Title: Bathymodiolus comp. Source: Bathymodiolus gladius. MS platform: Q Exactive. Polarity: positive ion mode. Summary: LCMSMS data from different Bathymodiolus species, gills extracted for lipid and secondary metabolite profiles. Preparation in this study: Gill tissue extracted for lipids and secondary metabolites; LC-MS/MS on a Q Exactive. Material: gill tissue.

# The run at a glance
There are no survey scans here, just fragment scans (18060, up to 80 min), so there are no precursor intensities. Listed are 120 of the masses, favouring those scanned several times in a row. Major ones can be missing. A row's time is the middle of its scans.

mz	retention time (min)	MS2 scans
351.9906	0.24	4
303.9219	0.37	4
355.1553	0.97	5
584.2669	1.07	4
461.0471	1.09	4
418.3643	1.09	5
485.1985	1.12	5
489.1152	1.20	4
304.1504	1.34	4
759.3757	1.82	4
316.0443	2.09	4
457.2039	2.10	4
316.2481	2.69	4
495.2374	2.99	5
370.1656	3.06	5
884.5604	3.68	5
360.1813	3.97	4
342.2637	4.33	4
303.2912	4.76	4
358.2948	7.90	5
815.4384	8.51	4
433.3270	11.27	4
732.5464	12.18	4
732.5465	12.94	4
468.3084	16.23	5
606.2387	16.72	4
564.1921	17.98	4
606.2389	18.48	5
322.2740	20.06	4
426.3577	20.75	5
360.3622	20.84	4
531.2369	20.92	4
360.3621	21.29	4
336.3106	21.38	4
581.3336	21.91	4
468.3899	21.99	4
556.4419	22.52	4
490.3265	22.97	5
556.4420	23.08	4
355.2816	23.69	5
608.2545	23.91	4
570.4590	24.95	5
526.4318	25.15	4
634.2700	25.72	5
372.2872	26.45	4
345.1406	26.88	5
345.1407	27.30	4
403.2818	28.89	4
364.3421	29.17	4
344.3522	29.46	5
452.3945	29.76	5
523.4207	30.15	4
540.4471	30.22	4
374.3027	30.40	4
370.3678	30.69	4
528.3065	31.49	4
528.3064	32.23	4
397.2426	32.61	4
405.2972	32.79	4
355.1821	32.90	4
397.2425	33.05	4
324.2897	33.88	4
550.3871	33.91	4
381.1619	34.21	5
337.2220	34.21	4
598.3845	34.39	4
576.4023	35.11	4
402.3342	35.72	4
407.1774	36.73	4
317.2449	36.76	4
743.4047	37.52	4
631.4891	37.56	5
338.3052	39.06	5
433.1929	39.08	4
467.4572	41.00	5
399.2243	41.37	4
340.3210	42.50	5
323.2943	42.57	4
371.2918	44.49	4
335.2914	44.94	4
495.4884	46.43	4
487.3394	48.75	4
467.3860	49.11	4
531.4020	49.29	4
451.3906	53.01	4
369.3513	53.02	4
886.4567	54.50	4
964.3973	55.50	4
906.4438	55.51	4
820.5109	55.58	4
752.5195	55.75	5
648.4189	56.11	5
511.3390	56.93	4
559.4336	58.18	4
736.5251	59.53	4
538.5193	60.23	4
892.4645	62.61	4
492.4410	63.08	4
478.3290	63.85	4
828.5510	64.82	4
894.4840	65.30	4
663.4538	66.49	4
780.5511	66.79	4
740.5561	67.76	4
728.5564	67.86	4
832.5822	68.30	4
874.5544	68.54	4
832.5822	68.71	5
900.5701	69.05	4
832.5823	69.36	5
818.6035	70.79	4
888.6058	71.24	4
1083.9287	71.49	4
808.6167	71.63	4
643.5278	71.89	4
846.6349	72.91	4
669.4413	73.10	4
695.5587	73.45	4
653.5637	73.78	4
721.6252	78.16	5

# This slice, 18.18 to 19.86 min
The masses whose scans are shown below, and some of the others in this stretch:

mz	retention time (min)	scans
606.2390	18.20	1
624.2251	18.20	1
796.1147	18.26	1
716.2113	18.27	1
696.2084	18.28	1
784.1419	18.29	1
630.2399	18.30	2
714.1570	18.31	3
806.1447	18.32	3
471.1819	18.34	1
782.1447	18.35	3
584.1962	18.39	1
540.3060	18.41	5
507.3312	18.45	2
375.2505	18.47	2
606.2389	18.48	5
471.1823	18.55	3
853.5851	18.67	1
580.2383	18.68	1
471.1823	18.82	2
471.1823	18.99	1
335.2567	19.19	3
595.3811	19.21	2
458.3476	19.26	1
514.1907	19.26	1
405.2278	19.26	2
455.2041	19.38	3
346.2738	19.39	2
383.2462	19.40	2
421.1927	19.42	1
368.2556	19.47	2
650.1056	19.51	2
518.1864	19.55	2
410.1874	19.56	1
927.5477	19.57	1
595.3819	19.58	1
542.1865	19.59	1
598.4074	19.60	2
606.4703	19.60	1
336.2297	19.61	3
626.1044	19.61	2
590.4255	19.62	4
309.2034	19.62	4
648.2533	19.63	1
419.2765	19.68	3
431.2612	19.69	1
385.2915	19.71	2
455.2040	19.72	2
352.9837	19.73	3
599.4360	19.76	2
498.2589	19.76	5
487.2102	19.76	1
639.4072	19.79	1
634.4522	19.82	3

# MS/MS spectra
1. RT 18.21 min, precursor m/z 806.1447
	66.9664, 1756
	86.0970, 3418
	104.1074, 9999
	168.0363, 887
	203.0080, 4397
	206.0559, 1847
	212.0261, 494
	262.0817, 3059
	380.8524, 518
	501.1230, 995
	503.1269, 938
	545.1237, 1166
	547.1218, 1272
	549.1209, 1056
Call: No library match. No confident formula. Fragments with one fitting formula: 104.1074 C5H14NO+, 86.0970 C5H12N+. Possible markers: 104.1074 (choline).

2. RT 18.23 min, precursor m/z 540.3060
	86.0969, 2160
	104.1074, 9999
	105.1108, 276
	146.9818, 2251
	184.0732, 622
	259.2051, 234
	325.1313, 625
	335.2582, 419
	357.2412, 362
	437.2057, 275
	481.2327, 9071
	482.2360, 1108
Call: Ion C26H48NNaO7P+, likely [M+Na]+ of C26H48NO7P; structure open. Estimated probability 0.99. Likely class: Glycerophospholipids.
Peak formulas, by exact mass:
86.0969 C5H12N+
104.1074 C5H14NO+
146.9818 C2H5NaO4P+
335.2582 C21H35O3+
481.2327 C23H39NaO7P+ loss of C3H9N

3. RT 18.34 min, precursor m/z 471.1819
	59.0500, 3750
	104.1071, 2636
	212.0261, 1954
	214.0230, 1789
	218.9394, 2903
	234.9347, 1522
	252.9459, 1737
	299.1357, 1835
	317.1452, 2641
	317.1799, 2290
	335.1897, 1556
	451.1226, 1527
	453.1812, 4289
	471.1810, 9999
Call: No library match. No confident formula. Fragments with one fitting formula: 104.1071 C5H14NO+. Possible markers: 104.1071 (choline).

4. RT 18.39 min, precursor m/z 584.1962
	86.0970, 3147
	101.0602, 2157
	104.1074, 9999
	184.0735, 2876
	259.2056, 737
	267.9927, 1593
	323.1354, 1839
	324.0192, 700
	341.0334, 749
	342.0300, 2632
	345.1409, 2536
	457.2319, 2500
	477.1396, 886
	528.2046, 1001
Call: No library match. No confident formula. Fragments with one fitting formula: 104.1074 C5H14NO+, 101.0602 C5H9O2+, 86.0970 C5H12N+. Possible markers: 104.1074 (choline).

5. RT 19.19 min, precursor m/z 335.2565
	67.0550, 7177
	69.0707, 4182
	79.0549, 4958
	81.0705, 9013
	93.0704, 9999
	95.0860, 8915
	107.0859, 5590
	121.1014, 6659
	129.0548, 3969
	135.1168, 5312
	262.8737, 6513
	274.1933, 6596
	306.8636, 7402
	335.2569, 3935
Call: A weak lead: MG 18:3, C21H36O4, [M+H-H2O]+. Estimated probability 0.65.
Peak formulas, by exact mass:
67.0550 C5H7+
69.0707 C5H9+
79.0549 C6H7+
81.0705 C6H9+
93.0704 C7H9+
95.0860 C7H11+
107.0859 C8H11+
121.1014 C9H13+
129.0548 C6H9O3+
135.1168 C10H15+
274.1933 C18H26O2+•
335.2569 precursor

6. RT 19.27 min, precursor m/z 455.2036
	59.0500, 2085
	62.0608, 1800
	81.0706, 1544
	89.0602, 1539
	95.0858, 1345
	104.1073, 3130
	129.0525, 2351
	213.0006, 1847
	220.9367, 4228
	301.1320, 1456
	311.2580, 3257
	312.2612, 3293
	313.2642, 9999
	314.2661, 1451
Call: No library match. No confident formula. Fragments with one fitting formula: 104.1073 C5H14NO+, 95.0858 C7H11+, 89.0602 C4H9O2+, 81.0706 C6H9+. Possible markers: 104.1073 (choline), 89.0602 (polyethylene glycol unit).

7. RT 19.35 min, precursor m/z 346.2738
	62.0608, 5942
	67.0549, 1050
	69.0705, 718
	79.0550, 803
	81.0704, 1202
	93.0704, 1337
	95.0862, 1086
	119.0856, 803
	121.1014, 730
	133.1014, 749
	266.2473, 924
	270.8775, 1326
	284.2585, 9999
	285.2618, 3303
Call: [M+H]+ of NAE 20:5, C22H35NO2 (rule-based lipid annotation).
Peak formulas, by exact mass:
62.0608 C2H8NO+
67.0549 C5H7+
69.0705 C5H9+
79.0550 C6H7+
81.0704 C6H9+
93.0704 C7H9+
95.0862 C7H11+
119.0856 C9H11+
121.1014 C9H13+
133.1014 C10H13+

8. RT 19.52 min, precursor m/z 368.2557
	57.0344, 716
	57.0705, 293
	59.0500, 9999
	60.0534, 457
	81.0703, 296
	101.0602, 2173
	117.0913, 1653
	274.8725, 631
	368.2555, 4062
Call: Elutes with scan 7, and the two masses fit one molecule, C22H35NO2, as [M+H]+ there and [M+Na]+ here. Probably NAE 20:5, C22H35NO2, as [M+Na]+. Another ion of the same compound would help confirm this. Estimated probability 0.71.
Peak formulas, by exact mass:
57.0344 C3H5O+
59.0500 C3H7O+
101.0602 C5H9O2+
117.0913 C6H13O2+
368.2555 precursor

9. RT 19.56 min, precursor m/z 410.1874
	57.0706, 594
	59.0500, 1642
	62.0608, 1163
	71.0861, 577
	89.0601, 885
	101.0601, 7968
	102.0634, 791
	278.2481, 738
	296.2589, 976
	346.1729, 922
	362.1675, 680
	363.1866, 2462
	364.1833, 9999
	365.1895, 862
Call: Best ion formula, uncertain: C23H25FN3O3+. Estimated probability 0.59.
Peak formulas, by exact mass:
57.0706 C4H9+
59.0500 C3H7O+
62.0608 C2H8NO+
71.0861 C5H11+
101.0601 C5H9O2+
346.1729 C22H21FN3+ loss of CH2O2 + H2O
362.1675 C22H21FN3O+ loss of CH4O2
364.1833 C22H23FN3O+ loss of CH2O2

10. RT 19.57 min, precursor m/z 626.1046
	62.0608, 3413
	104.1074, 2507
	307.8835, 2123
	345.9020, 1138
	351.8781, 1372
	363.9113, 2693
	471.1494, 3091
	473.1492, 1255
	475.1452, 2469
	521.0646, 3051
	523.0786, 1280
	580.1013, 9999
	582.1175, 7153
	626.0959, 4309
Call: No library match. No confident formula. Neutral losses: CO2 to 582.1175, CH2O2 to 580.1013. Fragments with one fitting formula: 104.1074 C5H14NO+. Possible markers: 104.1074 (choline).

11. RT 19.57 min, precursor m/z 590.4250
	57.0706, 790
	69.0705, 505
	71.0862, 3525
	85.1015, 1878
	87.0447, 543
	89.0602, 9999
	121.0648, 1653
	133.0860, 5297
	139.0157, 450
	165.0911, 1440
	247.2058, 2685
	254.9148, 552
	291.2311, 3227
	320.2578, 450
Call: Tentatively CCCCCCCCCc1ccc(OCCOCCOCCOCCOCCOCCOCCOCCO)cc1 or a related isomer (C31H56O9, [M+NH4]+). Estimated probability 0.53. Likely class: Phenol ethers.
Peak formulas, by exact mass:
57.0706 C4H9+
69.0705 C5H9+
71.0862 C5H11+
85.1015 C6H13+
87.0447 C4H7O2+
121.0648 C8H9O+
165.0911 C10H13O2+
247.2058 C17H27O+
Chance of each structure for C31H56O9 [M+NH4]+:
42% CCCCCCCCCc1ccc(OCCOCCOCCOCCOCCOCCOCCOCCO)cc1
7% CCCCCCC(C)(C)c1ccc(OCCOCCOCCOCCOCCOCCOCCOCCO)cc1
3% CCC(C)CCC(CC)c1ccc(OCCOCCOCCOCCOCCOCCOCCOCCO)cc1
48% none of these

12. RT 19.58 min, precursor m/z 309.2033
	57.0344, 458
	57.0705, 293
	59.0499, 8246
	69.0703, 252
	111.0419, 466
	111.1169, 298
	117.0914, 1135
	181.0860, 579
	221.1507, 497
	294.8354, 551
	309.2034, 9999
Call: Tentatively 2,2,4-Trimethyl-1,3-pentadienol diisobutyrate, CC(C)C(=O)OCC(C)(C)C(OC(=O)C(C)C)C(C)C (C16H30O4, [M+Na]+). Estimated probability 0.52.
Peak formulas, by exact mass:
57.0344 C3H5O+
59.0499 C3H7O+
111.0419 C4H8NaO2+
117.0914 C6H13O2+
309.2034 precursor
Chance of each structure for C16H30O4 [M+Na]+:
52% 2,2,4-Trimethyl-1,3-pentadienol diisobutyrate, CC(C)C(=O)OCC(C)(C)C(OC(=O)C(C)C)C(C)C
48% none of these

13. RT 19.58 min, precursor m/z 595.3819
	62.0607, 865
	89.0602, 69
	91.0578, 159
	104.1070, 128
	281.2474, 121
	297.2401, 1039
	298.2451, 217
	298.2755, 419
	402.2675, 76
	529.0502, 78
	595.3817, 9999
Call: The ion is C31H56NaO9+. Another ion of the same compound would help confirm this.

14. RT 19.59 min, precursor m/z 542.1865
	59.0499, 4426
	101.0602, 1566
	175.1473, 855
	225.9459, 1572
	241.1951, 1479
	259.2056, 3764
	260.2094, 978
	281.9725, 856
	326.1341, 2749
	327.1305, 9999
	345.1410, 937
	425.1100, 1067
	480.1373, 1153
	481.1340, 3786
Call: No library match. No confident formula. Fragments with one fitting formula: 101.0602 C5H9O2+.

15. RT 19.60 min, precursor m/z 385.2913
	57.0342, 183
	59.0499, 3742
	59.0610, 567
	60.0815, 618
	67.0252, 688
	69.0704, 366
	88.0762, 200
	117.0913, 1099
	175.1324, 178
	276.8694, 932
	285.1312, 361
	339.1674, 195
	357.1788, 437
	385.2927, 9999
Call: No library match. No confident formula. Fragments with one fitting formula: 117.0913 C6H13O2+, 88.0762 C4H10NO+, 69.0704 C5H9+, 59.0610 C2H7N2+.

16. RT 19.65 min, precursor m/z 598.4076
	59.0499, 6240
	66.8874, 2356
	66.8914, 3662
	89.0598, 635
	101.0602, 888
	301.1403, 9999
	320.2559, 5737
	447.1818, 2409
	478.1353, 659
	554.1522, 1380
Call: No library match. No confident formula. Fragments with one fitting formula: 101.0602 C5H9O2+, 89.0598 C4H9O2+.

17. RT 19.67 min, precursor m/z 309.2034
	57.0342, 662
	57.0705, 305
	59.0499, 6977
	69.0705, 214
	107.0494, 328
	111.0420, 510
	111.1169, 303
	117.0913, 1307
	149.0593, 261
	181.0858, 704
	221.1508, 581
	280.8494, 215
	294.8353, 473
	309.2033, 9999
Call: Tentatively 2,2,4-Trimethyl-1,3-pentadienol diisobutyrate, CC(C)C(=O)OCC(C)(C)C(OC(=O)C(C)C)C(C)C (C16H30O4, [M+Na]+). Estimated probability 0.52.
Peak formulas, by exact mass:
57.0342 C3H5O+
57.0705 C4H9+
59.0499 C3H7O+
107.0494 C7H7O+
111.0420 C4H8NaO2+
111.1169 C8H15+
117.0913 C6H13O2+
309.2033 precursor
Chance of each structure for C16H30O4 [M+Na]+:
52% 2,2,4-Trimethyl-1,3-pentadienol diisobutyrate, CC(C)C(=O)OCC(C)(C)C(OC(=O)C(C)C)C(C)C
48% none of these

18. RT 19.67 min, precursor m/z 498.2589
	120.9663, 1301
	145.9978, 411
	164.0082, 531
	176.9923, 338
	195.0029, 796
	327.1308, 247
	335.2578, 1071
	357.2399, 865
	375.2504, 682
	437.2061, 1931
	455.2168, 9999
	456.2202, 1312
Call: The ion is C23H42NNaO7P+.

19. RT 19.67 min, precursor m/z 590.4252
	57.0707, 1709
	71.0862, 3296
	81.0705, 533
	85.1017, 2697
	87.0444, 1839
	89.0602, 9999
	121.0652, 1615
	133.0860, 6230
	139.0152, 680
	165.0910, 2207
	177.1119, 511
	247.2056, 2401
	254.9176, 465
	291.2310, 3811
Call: Tentatively CCCCCCCCCc1ccc(OCCOCCOCCOCCOCCOCCOCCOCCO)cc1 or a related isomer (C31H56O9, [M+NH4]+). Estimated probability 0.53. Likely class: Phenol ethers.
Peak formulas, by exact mass:
57.0707 C4H9+
71.0862 C5H11+
81.0705 C6H9+
85.1017 C6H13+
87.0444 C4H7O2+
121.0652 C8H9O+
165.0910 C10H13O2+
247.2056 C17H27O+
Chance of each structure for C31H56O9 [M+NH4]+:
42% CCCCCCCCCc1ccc(OCCOCCOCCOCCOCCOCCOCCOCCO)cc1
7% CCCCCCC(C)(C)c1ccc(OCCOCCOCCOCCOCCOCCOCCOCCO)cc1
3% CCC(C)CCC(CC)c1ccc(OCCOCCOCCOCCOCCOCCOCCOCCO)cc1
48% none of these

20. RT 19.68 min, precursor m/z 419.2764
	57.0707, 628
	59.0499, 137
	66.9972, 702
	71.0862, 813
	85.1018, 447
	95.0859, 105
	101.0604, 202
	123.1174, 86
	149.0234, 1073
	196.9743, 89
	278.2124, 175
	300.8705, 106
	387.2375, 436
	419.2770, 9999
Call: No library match. No confident formula. Fragments with one fitting formula: 149.0234 C8H5O3+, 123.1174 C9H15+, 101.0604 C5H9O2+, 95.0859 C7H11+, 85.1018 C6H13+, 71.0862 C5H11+. Possible markers: 149.0234 (phthalate).

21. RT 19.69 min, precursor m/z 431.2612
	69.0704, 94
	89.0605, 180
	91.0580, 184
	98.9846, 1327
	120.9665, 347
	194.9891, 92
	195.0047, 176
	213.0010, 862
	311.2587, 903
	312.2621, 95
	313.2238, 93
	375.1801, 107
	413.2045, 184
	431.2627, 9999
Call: Ion C20H40NaO8+, likely [M+Na]+ of C20H40O8; structure open. Another ion of the same compound would help confirm this. Estimated probability 0.78.
Peak formulas, by exact mass:
69.0704 C5H9+
89.0605 C4H9O2+
311.2587 C19H35O3+
431.2627 precursor

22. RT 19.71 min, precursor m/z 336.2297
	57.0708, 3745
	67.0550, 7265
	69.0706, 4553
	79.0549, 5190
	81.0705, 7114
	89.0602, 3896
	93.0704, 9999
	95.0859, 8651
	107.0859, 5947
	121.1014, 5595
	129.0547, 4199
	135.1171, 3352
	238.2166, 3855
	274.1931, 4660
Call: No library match. No confident formula. Fragments with one fitting formula: 135.1171 C10H15+, 129.0547 C6H9O3+, 121.1014 C9H13+, 107.0859 C8H11+, 95.0859 C7H11+, 93.0704 C7H9+, 89.0602 C4H9O2+, 81.0705 C6H9+, 79.0549 C6H7+. Possible markers: 89.0602 (polyethylene glycol unit).

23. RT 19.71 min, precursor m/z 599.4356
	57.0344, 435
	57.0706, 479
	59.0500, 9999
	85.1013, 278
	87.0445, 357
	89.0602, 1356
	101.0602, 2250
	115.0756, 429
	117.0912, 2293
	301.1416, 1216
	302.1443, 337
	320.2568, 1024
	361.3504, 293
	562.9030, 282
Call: Tentatively CC(O)COC(C)COC(C)COC(C)COC(C)COCC(C)OCC(C)OCC(C)OCC(C)OCC(C)O or a related isomer (C30H62O11, [M+H]+). Estimated probability 0.52.
Peak formulas, by exact mass:
57.0344 C3H5O+
57.0706 C4H9+
59.0500 C3H7O+
89.0602 C4H9O2+
101.0602 C5H9O2+
115.0756 C6H11O2+
117.0912 C6H13O2+

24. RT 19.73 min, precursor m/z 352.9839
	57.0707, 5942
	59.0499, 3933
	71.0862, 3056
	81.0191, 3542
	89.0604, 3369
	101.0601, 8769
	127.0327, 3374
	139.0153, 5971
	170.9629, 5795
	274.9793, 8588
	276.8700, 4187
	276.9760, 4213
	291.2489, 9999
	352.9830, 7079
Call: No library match. No confident formula. Fragments with one fitting formula: 101.0601 C5H9O2+, 89.0604 C4H9O2+, 71.0862 C5H11+. Possible markers: 89.0604 (polyethylene glycol unit).

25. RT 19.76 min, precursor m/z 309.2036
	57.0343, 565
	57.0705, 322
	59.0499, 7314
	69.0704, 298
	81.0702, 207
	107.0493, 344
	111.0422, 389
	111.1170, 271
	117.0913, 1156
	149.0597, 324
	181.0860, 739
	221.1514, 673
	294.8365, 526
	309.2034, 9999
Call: Tentatively 2,2,4-Trimethyl-1,3-pentadienol diisobutyrate, CC(C)C(=O)OCC(C)(C)C(OC(=O)C(C)C)C(C)C (C16H30O4, [M+Na]+). Estimated probability 0.52.
Peak formulas, by exact mass:
57.0343 C3H5O+
57.0705 C4H9+
59.0499 C3H7O+
69.0704 C5H9+
107.0493 C7H7O+
111.0422 C4H8NaO2+
117.0913 C6H13O2+
221.1514 C12H22NaO2+ loss of C4H8O2
309.2034 precursor
Chance of each structure for C16H30O4 [M+Na]+:
52% 2,2,4-Trimethyl-1,3-pentadienol diisobutyrate, CC(C)C(=O)OCC(C)(C)C(OC(=O)C(C)C)C(C)C
48% none of these

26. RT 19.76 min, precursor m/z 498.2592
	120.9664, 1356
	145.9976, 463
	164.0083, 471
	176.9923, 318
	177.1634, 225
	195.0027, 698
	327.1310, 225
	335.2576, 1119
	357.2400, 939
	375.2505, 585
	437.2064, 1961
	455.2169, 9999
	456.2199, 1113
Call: The ion is C23H42NNaO7P+.

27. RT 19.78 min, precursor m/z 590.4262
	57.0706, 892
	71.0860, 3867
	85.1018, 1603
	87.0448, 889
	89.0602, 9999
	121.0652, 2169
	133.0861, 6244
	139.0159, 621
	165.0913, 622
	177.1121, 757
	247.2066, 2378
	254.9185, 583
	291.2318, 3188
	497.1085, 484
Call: Tentatively CCCCCCCCCc1ccc(OCCOCCOCCOCCOCCOCCOCCOCCO)cc1 or a related isomer (C31H56O9, [M+NH4]+). Estimated probability 0.53. Likely class: Phenol ethers.
Peak formulas, by exact mass:
57.0706 C4H9+
71.0860 C5H11+
85.1018 C6H13+
87.0448 C4H7O2+
121.0652 C8H9O+
165.0913 C10H13O2+
247.2066 C17H27O+
Chance of each structure for C31H56O9 [M+NH4]+:
42% CCCCCCCCCc1ccc(OCCOCCOCCOCCOCCOCCOCCOCCO)cc1
7% CCCCCCC(C)(C)c1ccc(OCCOCCOCCOCCOCCOCCOCCOCCO)cc1
3% CCC(C)CCC(CC)c1ccc(OCCOCCOCCOCCOCCOCCOCCOCCO)cc1
48% none of these

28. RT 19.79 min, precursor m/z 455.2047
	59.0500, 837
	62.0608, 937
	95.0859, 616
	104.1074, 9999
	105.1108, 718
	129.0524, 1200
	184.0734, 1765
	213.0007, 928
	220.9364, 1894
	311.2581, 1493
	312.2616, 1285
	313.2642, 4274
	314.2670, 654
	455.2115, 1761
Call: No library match. No confident formula. Fragments with one fitting formula: 104.1074 C5H14NO+, 95.0859 C7H11+. Possible markers: 104.1074 (choline).

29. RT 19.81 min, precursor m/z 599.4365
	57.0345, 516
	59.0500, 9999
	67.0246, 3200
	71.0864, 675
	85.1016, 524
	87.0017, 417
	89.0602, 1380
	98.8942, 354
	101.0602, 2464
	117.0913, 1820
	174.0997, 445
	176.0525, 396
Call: Tentatively CC(O)COC(C)COC(C)COC(C)COC(C)COCC(C)OCC(C)OCC(C)OCC(C)OCC(C)O or a related isomer (C30H62O11, [M+H]+). Estimated probability 0.52. Likely class: Organooxygen compounds.
Peak formulas, by exact mass:
57.0345 C3H5O+
59.0500 C3H7O+
71.0864 C5H11+
85.1016 C6H13+
89.0602 C4H9O2+
101.0602 C5H9O2+
117.0913 C6H13O2+

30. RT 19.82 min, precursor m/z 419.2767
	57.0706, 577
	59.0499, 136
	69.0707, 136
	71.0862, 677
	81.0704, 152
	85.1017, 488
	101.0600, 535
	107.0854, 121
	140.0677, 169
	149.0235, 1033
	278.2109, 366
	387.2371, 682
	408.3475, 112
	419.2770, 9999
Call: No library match. No confident formula. Fragments with one fitting formula: 149.0235 C8H5O3+, 107.0854 C8H11+, 101.0600 C5H9O2+, 85.1017 C6H13+, 81.0704 C6H9+, 71.0862 C5H11+. Possible markers: 149.0235 (phthalate).

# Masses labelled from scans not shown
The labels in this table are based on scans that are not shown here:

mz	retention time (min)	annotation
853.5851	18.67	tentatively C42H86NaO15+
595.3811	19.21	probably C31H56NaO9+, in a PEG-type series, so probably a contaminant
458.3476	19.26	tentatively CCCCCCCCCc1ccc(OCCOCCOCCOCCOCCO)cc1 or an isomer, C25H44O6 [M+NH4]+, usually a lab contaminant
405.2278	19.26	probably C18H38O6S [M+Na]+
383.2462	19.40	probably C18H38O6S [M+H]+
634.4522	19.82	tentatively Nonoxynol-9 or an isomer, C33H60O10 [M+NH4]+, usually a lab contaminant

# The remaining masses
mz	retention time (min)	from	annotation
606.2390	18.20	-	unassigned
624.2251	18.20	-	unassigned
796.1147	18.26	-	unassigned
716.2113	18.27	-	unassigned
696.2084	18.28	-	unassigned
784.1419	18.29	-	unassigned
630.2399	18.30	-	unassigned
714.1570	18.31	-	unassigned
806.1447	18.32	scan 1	unassigned
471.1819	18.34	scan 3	unassigned
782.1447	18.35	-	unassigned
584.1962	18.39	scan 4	unassigned
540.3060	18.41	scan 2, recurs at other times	probably C26H48NO7P [M+Na]+ (perhaps background, or a peak's tail)
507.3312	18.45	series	likely an ethoxylated polymer, in a series 44.026 Da apart in neutral mass
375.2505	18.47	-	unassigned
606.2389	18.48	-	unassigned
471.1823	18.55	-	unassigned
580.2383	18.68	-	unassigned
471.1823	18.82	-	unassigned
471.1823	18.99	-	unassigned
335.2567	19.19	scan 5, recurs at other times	tentatively MG 18:3, C21H36O4 [M+H-H2O]+ (perhaps background, or a peak's tail)
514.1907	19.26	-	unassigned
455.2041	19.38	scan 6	unassigned
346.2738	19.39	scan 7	NAE 20:5, C22H35NO2 [M+H]+
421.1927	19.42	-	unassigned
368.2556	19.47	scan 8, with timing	probably [M+Na]+ of the molecule that gives 346.2738 (NAE 20:5)
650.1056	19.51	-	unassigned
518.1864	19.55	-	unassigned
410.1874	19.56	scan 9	tentatively C23H25FN3O3+
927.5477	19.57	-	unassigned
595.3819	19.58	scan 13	probably C31H56NaO9+, in a PEG-type series, so probably a contaminant
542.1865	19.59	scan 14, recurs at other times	unassigned (perhaps background, or a peak's tail)
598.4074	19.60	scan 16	unassigned
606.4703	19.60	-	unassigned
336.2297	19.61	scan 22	unassigned
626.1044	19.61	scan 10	unassigned
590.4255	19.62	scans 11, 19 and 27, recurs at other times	tentatively CCCCCCCCCc1ccc(OCCOCCOCCOCCOCCOCCOCCOCCO)cc1 or an isomer, C31H56O9 [M+NH4]+, usually a lab contaminant (perhaps background, or a peak's tail)
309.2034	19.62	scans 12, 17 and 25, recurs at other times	tentatively 2,2,4-Trimethyl-1,3-pentadienol diisobutyrate, C16H30O4 [M+Na]+, usually a lab contaminant (perhaps background, or a peak's tail)
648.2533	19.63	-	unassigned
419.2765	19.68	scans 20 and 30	unassigned
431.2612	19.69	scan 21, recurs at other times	probably C20H40O8 [M+Na]+ (perhaps background, or a peak's tail)
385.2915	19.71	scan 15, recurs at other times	unassigned (perhaps background, or a peak's tail)
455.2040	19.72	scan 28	unassigned
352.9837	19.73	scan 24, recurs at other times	unassigned (perhaps background, or a peak's tail)
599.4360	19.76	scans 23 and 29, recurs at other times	tentatively CC(O)COC(C)COC(C)COC(C)COC(C)COCC(C)OCC(C)OCC(C)OCC(C)OCC(C)O or an isomer, C30H62O11 [M+H]+, usually a lab contaminant (perhaps background, or a peak's tail)
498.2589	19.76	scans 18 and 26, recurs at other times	probably C23H42NNaO7P+ (perhaps background, or a peak's tail)
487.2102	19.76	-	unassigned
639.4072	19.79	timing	probably [M+Na]+ of the molecule that gives 634.4522 (tentatively Nonoxynol-9 or an isomer), usually a lab contaminant

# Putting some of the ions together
- At 19.39 min, 2 masses probably come from one molecule, NAE 20:5 (C22H35NO2): 346.2738 [M+H]+ and 368.2556 [M+Na]+.
- At 19.82 min, 2 masses probably come from one molecule, tentatively Nonoxynol-9 or an isomer (C33H60O10), usually a lab contaminant: 634.4522 [M+NH4]+ and 639.4072 [M+Na]+.